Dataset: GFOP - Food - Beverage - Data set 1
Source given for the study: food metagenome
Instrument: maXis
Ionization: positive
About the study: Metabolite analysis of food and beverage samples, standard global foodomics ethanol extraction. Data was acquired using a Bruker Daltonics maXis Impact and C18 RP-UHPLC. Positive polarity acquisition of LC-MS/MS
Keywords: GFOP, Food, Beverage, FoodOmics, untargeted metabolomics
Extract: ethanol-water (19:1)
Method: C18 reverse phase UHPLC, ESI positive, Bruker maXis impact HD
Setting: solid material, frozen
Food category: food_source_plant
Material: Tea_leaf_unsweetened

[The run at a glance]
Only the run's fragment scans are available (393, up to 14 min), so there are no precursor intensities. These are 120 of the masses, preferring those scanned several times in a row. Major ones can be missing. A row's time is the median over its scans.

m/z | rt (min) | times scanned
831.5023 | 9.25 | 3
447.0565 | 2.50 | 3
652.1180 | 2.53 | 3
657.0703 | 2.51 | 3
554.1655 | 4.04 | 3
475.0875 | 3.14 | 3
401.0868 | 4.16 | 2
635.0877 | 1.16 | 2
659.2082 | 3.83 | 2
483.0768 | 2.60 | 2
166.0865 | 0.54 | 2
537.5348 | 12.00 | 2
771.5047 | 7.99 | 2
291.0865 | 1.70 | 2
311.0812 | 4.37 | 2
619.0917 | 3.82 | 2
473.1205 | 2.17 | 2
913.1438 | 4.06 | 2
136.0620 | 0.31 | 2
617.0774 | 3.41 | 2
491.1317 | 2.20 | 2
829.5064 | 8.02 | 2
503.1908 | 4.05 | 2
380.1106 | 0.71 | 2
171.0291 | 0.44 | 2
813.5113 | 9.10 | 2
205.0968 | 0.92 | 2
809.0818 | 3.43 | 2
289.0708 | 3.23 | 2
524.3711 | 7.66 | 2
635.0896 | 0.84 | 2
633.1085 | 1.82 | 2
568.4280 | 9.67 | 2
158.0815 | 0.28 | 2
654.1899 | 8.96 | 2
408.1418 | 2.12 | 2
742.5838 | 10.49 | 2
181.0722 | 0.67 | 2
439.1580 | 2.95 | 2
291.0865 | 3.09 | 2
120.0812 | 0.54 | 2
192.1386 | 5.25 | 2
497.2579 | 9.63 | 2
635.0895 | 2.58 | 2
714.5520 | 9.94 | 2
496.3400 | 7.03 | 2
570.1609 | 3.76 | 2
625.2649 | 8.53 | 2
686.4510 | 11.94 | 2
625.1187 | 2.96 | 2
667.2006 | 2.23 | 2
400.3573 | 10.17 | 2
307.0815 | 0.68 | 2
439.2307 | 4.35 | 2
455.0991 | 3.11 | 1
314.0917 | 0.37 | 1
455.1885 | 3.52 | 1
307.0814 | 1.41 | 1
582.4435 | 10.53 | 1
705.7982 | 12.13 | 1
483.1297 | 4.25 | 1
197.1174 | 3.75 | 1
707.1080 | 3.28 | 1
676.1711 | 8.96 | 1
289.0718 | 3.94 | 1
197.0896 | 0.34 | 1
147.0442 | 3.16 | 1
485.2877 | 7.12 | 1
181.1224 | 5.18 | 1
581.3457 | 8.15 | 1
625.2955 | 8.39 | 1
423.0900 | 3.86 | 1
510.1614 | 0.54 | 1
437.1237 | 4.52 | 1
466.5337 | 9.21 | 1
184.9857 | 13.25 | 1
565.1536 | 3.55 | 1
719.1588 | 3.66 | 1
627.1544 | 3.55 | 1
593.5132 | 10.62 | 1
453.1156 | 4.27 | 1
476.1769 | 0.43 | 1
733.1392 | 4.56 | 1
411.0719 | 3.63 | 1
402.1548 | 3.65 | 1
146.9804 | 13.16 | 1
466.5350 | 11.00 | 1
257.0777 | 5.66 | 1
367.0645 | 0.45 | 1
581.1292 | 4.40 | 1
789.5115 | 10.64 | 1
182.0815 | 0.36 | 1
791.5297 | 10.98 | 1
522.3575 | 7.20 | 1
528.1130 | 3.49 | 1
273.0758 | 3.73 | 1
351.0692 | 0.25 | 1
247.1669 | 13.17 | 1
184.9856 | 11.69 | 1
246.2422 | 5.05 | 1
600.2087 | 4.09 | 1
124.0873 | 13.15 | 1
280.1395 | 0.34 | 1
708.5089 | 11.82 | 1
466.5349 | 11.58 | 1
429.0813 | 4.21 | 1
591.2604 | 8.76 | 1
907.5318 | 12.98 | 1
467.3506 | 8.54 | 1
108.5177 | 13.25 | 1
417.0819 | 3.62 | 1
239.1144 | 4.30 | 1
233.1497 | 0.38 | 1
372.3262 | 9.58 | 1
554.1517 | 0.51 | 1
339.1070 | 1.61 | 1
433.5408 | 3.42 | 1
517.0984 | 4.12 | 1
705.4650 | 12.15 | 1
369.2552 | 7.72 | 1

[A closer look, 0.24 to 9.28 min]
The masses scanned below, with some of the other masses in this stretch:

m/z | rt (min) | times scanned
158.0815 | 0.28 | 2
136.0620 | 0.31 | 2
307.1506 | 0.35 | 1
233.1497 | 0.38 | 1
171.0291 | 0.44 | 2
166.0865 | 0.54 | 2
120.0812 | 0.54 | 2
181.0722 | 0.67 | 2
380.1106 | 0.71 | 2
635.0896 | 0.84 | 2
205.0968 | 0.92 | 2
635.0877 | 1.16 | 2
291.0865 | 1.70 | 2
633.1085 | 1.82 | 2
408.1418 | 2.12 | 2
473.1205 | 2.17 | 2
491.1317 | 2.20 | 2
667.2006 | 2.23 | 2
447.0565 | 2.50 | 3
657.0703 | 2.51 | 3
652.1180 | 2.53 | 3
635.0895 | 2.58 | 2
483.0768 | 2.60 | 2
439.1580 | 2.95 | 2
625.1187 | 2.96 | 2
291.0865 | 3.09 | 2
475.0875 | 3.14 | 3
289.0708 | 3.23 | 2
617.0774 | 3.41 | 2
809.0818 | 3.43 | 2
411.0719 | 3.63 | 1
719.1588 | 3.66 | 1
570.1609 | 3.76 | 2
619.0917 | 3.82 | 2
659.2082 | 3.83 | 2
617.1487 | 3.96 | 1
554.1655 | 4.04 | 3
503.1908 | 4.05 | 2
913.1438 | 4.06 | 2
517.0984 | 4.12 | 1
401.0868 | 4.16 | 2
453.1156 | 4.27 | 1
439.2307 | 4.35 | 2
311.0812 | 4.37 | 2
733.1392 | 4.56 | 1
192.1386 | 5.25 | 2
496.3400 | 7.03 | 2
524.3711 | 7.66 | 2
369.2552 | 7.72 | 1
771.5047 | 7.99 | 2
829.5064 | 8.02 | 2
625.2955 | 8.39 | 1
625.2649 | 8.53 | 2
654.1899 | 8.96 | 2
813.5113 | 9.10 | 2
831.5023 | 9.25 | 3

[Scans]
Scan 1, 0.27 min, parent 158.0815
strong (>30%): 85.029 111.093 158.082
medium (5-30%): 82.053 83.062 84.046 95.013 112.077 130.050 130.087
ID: Tentative composition C7H12NO3+. May be an in-source fragment.

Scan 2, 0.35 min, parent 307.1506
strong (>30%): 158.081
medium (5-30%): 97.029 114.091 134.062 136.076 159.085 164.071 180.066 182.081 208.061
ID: Tentative composition C12H23N2O7+. Estimated probability 0.88. Likely class: Carboxylic acids and derivatives.
Fragment ions: 97.029 = C5H5O2+; 114.091 = C6H12NO+; 136.076 = C8H10NO+; 158.081 = C7H12NO3+; 164.071 = C9H10NO2+; 180.066 = C9H10NO3+; 182.081 = C9H12NO3+; 208.061 = C10H10NO4+

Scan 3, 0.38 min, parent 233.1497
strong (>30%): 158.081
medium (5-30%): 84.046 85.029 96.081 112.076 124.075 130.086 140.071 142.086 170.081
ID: Neutral losses: C3H9NO2 to 142.086. Small ions: 130.086 C6H12NO2+, 112.076 C6H10NO+, 96.081 C6H10N+, 85.029 C4H5O2+. No confident formula. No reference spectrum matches.

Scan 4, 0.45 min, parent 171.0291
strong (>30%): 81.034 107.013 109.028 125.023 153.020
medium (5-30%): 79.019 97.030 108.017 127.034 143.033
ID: [M+H]+ of C7H6O5; best candidate, uncertain: Gallic acid, O=C(O)c1cc(O)c(O)c(O)c1. Estimated probability 0.63. Likely class: Benzene and substituted derivatives.
Chance of each structure for C7H6O5 [M+H]+: 0.63 Gallic acid, O=C(O)c1cc(O)c(O)c(O)c1; 0.06 7-oxabicyclo[4.2.0]octa-1(6),2,4-triene-4,5,8,8-tetrol, Oc1ccc2c(c1O)OC2(O)O; 0.31 none of these
Fragment ions: 81.034 = C5H5O+ (loss of C2H2O4); 109.028 = C6H5O2+ (loss of CH2O3); 125.023 = C6H5O3+ (loss of CH2O2); 143.033 = C6H7O4+ (loss of CO)

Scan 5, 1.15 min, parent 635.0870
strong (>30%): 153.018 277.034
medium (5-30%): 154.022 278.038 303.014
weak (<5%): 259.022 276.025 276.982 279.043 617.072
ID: The ion is C27H23O18+. Estimated probability 1.00. Likely class: Tannins.
Fragment ions: 153.018 = C7H5O4+

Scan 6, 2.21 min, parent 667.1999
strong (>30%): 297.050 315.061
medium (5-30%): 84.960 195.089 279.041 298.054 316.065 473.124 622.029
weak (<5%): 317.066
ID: Tentative formulas, best first: C29H35N2O16+, score 0.16. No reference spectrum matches.

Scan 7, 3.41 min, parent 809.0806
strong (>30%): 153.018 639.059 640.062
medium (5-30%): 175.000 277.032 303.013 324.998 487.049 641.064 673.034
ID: [M+Na]+ of C34H26O22; a weak lead is Pedunculagin II (Digalloyl-HHDP-hex), O=C(OC1OC2COC(=O)c3cc(O)c(O)c(O)c3-c3c(cc(O)c(O)c3O)C(=O)OC2C(OC(=O)c2cc(O)c(O)c(O)c2)C1O)c1cc(O)c(O)c(O)c1 or something close to it. Estimated probability 0.52. Likely class: Tannins.
Fragment ions: 153.018 = C7H5O4+; 175.000 = C7H4NaO4+; 277.032 = C11H10NaO7+; 487.049 = C20H16NaO13+; 639.059 = C27H20NaO17+; 673.034 = C28H17O20+

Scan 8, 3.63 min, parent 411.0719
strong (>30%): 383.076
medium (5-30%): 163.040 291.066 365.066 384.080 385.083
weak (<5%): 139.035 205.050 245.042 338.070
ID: Tentative formulas, best first: C19H17ClN2NaO5+, score 0.09. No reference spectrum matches.

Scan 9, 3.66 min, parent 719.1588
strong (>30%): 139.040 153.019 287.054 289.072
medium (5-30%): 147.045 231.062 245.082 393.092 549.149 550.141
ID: Small ions: 139.040 C7H7O3+. No confident formula. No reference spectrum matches.

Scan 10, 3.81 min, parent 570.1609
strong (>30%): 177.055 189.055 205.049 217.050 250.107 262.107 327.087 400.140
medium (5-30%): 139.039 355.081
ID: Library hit: Purines V-VIII gallate; C28H27NO12; [M+H]+; CCN1C(=O)CCC1c1c(O)cc(O)c2c1OC(c1cc(O)c(O)c(O)c1)C(OC(=O)c1cc(O)c(O)c(O)c1)C2.
Fragment ions: 139.039 = C7H7O3+; 177.055 = C10H9O3+; 189.055 = C11H9O3+; 205.049 = C11H9O4+; 217.050 = C12H9O4+; 250.107 = C13H16NO4+; 262.107 = C14H16NO4+; 327.087 = C18H15O6+; 355.081 = C19H15O7+; 400.140 = C21H22NO7+

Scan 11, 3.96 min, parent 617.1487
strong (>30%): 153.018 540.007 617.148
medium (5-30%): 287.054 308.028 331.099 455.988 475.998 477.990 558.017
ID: [M+Na]+ of C27H30O15; a weak lead is kaempferol-3-O-rutinoside, CC1OC(OCC2OC(Oc3c(-c4ccc(O)cc4)oc4cc(O)cc(O)c4c3=O)C(O)C(O)C2O)C(O)C(O)C1O or something close to it.

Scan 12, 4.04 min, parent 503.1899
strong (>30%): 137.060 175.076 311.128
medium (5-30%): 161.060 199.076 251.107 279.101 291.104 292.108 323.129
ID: [M+H-H2O]+ of C26H32O11; a weak lead is COc1cc(C2Oc3c(OC)cc(C=CCOC4OC(CO)C(O)C(O)C4O)cc3C2CO)ccc1O or something close to it. Estimated probability 0.52.
Fragment ions: 137.060 = C8H9O2+; 161.060 = C10H9O2+; 175.076 = C11H11O2+; 199.076 = C13H11O2+; 251.107 = C17H15O2+; 311.128 = C19H19O4+; 323.129 = C20H19O4+

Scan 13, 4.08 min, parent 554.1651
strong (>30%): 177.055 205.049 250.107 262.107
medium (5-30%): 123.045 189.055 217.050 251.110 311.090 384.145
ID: Tentative: Purines I-IV gallate (C28H27NO11, [M+H]+), CCN1C(=O)CCC1c1c(O)cc(O)c2c1OC(c1ccc(O)c(O)c1)C(OC(=O)c1cc(O)c(O)c(O)c1)C2, or a close isomer.
Fragment ions: 123.045 = C7H7O2+; 177.055 = C10H9O3+; 189.055 = C11H9O3+; 205.049 = C11H9O4+; 250.107 = C13H16NO4+; 262.107 = C14H16NO4+; 384.145 = C21H22NO6+

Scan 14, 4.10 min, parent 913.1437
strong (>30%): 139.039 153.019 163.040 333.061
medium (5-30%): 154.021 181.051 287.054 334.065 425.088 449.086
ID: Tentative composition C44H33O22+. Estimated probability 0.77.
Chance of each structure for C44H32O22 [M+H]+: 0.21 O=C1C(O)=CC2(C3Oc4cc(O)cc(O)c4CC3OC(=O)c3cc(O)c(O)c(O)c3)C(=C1O)C(=O)C1(O)C(=O)C=C(C3Oc4cc(O)cc(O)c4CC3OC(=O)c3cc(O)c(O)c(O)c3)C12; 0.09 O=C1OC2Cc3c(O)cc(O)c(c3OC2c2cc(O)c(O)c(O)c2)C2c3c(O)cc(O)cc3OC(c3cc(O)c(O)c(O)c3Oc3cc1cc(O)c3O)C2OC(=O)c1cc(O)c(O)c(O)c1; 0.08 O=C(OC1Cc2c(O)cc3c(c2OC1c1cc(O)c(O)c(O)c1)C1c2c(O)cc(O)cc2OC(c2cc(O)c(O)c(O)c2)(O3)C1OC(=O)c1cc(O)c(O)c(O)c1)c1cc(O)c(O)c(O)c1; 0.06 O=C(OC1Cc2c(O)cc(O)cc2OC1C1=CC(=O)C2(O)C(=O)c3c(C4Oc5cc(O)cc(O)c5CC4OC(=O)c4cc(O)c(O)c(O)c4)cc(O)c(O)c3OC12)c1cc(O)c(O)c(O)c1; 0.56 none of these
Fragment ions: 139.039 = C7H7O3+; 153.019 = C7H5O4+; 163.040 = C9H7O3+; 181.051 = C9H9O4+; 287.054 = C15H11O6+; 333.061 = C16H13O8+; 425.088 = C22H17O9+; 449.086 = C24H17O9+

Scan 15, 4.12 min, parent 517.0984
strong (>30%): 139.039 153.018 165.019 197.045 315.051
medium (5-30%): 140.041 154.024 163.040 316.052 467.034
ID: [M+H]+ of C24H20O13; best candidate, uncertain: COC(=O)c1c(O)cc2c(c1O)CC(OC(=O)c1cc(O)c(O)c(O)c1)C(c1cc(O)c(O)c(O)c1)O2. Estimated probability 0.57.
Chance of each structure for C24H20O13 [M+H]+: 0.57 COC(=O)c1c(O)cc2c(c1O)CC(OC(=O)c1cc(O)c(O)c(O)c1)C(c1cc(O)c(O)c(O)c1)O2; 0.43 none of these
Fragment ions: 139.039 = C7H7O3+; 153.018 = C7H5O4+; 163.040 = C9H7O3+; 165.019 = C8H5O4+; 197.045 = C9H9O5+; 315.051 = C16H11O7+

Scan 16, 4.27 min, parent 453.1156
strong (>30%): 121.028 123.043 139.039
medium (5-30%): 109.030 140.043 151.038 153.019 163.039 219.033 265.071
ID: Ion C24H21O9+, likely [M+H]+ of C24H20O9; structure open. Estimated probability 0.81. Likely class: Flavonoids.
Chance of each structure for C24H20O9 [M+H]+: 0.51 O=C(C=Cc1ccc(O)c(O)c1)OC1Cc2c(O)cc(O)cc2OC1c1ccc(O)c(O)c1; 0.03 Cinchonain-Ib, O=C1CC(c2ccc(O)c(O)c2)c2c(cc(O)c3c2OC(c2ccc(O)c(O)c2)C(O)C3)O1; 0.46 none of these
Fragment ions: 121.028 = C7H5O2+; 123.043 = C7H7O2+; 139.039 = C7H7O3+; 153.019 = C7H5O4+; 163.039 = C9H7O3+; 265.071 = C13H13O6+

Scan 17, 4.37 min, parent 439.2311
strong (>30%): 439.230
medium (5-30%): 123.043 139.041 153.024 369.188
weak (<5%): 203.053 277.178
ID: Ion C21H36NaO8+, likely [M+Na]+ of C21H36O8; structure open. A better scan would help confirm this. Estimated probability 0.92.
Fragment ions: 123.043 = C5H8NaO2+; 203.053 = C6H12NaO6+; 277.178 = C15H26NaO3+; 369.188 = C17H30NaO7+ (loss of C4H6O); 439.230 = precursor

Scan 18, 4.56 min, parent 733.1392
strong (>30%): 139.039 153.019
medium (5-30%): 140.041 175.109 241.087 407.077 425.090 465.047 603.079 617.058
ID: Tentative composition C36H29O17+. Estimated probability 0.70.
Chance of each structure for C36H28O17 [M+H]+: 0.31 O=C(OC1Cc2c(O)cc(O)cc2OC1c1cc(O)c(O)c2c1C1C(C3Oc4cc(O)cc(O)c4CC3O)=CC(=O)C1(O)O2)c1cc(O)c(O)c(O)c1; 0.09 O=C(OC1Cc2c(O)cc(O)cc2OC1c1cc(O)c(O)c2c1C1C(=O)C(O)=CC1(C1Oc3cc(O)cc(O)c3CC1O)O2)c1cc(O)c(O)c(O)c1; 0.09 O=C(OC1Cc2c(O)cc(O)cc2OC1C12C=C(O)C(=O)C1c1c(C3Oc4cc(O)cc(O)c4CC3O)cc(O)c(O)c1O2)c1cc(O)c(O)c(O)c1; 0.09 O=C(OC1Cc2c(O)cc(O)cc2OC1c1cc2c(c(O)c1O)OC1(O)C(=O)C=C(C3Oc4cc(O)cc(O)c4CC3O)C21)c1cc(O)c(O)c(O)c1; 0.05 Oc1cc(O)c(C2c3c(O)cc4c(c3OC(c3cc(O)c(O)c(O)c3)C2O)C2c3c(O)cc(O)cc3OC(c3cc(O)c(O)c(O)c3)(O4)C2O)c(O)c1; 0.37 none of these
Fragment ions: 139.039 = C7H7O3+; 153.019 = C7H5O4+; 241.087 = C15H13O3+; 407.077 = C22H15O8+; 465.047 = C23H13O11+; 603.079 = C30H19O14+; 617.058 = C30H17O15+

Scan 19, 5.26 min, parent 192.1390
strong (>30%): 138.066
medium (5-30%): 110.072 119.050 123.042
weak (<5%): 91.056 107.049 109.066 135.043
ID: Tentative composition C12H18NO+. Much of the strong signal is not assigned to this ion.

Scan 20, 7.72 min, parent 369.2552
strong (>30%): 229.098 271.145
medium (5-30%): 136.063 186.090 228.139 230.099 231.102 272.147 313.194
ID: [M+H]+ of C23H32N2O2, probably 1-tert-butyl-3-[4-phenoxy-2,6-di(propan-2-yl)phenyl]urea, CC(C)c1cc(Oc2ccccc2)cc(C(C)C)c1NC(=O)NC(C)(C)C. Estimated probability 0.75. Likely class: Benzene and substituted derivatives.
Chance of each structure for C23H32N2O2 [M+H]+: 0.75 1-tert-butyl-3-[4-phenoxy-2,6-di(propan-2-yl)phenyl]urea, CC(C)c1cc(Oc2ccccc2)cc(C(C)C)c1NC(=O)NC(C)(C)C; 0.25 none of these
Fragment ions: 228.139 = C15H18NO+; 229.098 = C13H13N2O2+; 271.145 = C16H19N2O2+ (loss of C7H14)

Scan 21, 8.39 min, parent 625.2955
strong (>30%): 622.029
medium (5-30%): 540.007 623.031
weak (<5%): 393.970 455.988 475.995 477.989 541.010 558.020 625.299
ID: Tentative composition C29H42N6NaO8+. This spectrum alone may not be enough to confirm it. Much of the strong signal is not assigned to this ion.

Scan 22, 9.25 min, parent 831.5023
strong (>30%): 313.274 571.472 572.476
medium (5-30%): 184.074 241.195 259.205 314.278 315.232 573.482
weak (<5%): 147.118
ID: A weak lead: PI 34:4, C43H75O13P, [M+H]+. Estimated probability 0.51.
Fragment ions: 241.195 = C18H25+; 259.205 = C18H27O+; 313.274 = C19H37O3+; 315.232 = C21H31O2+; 571.472 = C37H63O4+

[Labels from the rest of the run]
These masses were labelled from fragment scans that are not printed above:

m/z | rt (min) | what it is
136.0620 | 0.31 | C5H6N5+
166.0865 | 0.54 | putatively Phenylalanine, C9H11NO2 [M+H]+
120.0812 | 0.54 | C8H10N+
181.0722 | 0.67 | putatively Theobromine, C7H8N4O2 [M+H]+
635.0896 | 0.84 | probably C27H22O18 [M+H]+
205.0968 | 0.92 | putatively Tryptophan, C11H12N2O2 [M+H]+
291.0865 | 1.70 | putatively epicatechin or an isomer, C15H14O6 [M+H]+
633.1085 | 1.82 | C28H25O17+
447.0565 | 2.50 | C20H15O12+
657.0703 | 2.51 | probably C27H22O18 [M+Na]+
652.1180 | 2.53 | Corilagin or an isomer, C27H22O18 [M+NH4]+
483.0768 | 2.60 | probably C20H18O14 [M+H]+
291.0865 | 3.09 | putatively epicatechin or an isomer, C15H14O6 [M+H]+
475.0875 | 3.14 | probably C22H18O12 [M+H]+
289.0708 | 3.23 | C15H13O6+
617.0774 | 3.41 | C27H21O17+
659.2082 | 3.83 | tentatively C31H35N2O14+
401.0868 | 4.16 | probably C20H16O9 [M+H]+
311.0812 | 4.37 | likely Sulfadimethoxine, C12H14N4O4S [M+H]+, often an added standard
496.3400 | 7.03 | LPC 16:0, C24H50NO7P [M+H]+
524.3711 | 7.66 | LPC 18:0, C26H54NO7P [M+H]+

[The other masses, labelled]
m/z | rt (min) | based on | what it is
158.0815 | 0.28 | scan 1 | tentatively C7H12NO3+
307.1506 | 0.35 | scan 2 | tentatively C12H23N2O7+
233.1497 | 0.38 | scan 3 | unknown
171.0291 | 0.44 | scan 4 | tentatively Gallic acid, C7H6O5 [M+H]+
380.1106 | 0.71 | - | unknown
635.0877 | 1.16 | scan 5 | C27H23O18+
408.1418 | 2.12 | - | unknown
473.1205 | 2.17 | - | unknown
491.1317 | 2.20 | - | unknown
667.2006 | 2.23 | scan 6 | unknown
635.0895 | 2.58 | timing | probably [M+H]+ of the molecule that gives 652.1180 (Corilagin or an isomer)
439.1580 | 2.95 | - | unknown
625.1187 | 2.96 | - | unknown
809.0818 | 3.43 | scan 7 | tentatively Pedunculagin II (Digalloyl-HHDP-hex) or an isomer, C34H26O22 [M+Na]+
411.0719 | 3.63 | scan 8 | unknown
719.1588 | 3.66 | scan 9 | unknown
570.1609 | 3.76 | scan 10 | putatively Purines V-VIII gallate, C28H27NO12 [M+H]+
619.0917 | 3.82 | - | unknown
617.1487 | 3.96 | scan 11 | tentatively kaempferol-3-O-rutinoside or an isomer, C27H30O15 [M+Na]+
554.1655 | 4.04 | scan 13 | tentatively Purines I-IV gallate or an isomer, C28H27NO11 [M+H]+
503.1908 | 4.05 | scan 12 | tentatively COc1cc(C2Oc3c(OC)cc(C=CCOC4OC(CO)C(O)C(O)C4O)cc3C2CO)ccc1O or an isomer, C26H32O11 [M+H-H2O]+
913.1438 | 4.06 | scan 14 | tentatively C44H33O22+
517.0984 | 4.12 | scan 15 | tentatively COC(=O)c1c(O)cc2c(c1O)CC(OC(=O)c1cc(O)c(O)c(O)c1)C(c1cc(O)c(O)c(O)c1)O2, C24H20O13 [M+H]+
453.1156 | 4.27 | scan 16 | probably C24H20O9 [M+H]+
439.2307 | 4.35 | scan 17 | probably C21H36O8 [M+Na]+
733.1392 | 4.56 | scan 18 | tentatively C36H29O17+
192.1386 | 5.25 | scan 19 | tentatively C12H18NO+ (the spectrum may be mixed)
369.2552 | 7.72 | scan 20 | likely 1-tert-butyl-3-[4-phenoxy-2,6-di(propan-2-yl)phenyl]urea, C23H32N2O2 [M+H]+
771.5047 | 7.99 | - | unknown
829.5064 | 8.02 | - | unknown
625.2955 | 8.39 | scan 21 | tentatively C29H42N6NaO8+ (the spectrum may be mixed)
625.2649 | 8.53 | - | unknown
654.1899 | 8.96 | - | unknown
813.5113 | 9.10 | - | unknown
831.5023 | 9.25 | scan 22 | tentatively PI 34:4, C43H75O13P [M+H]+

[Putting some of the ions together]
- At 2.53 min, 2 masses probably come from one molecule, Corilagin or an isomer (C27H22O18): 652.1180 [M+NH4]+ and 635.0895 [M+H]+.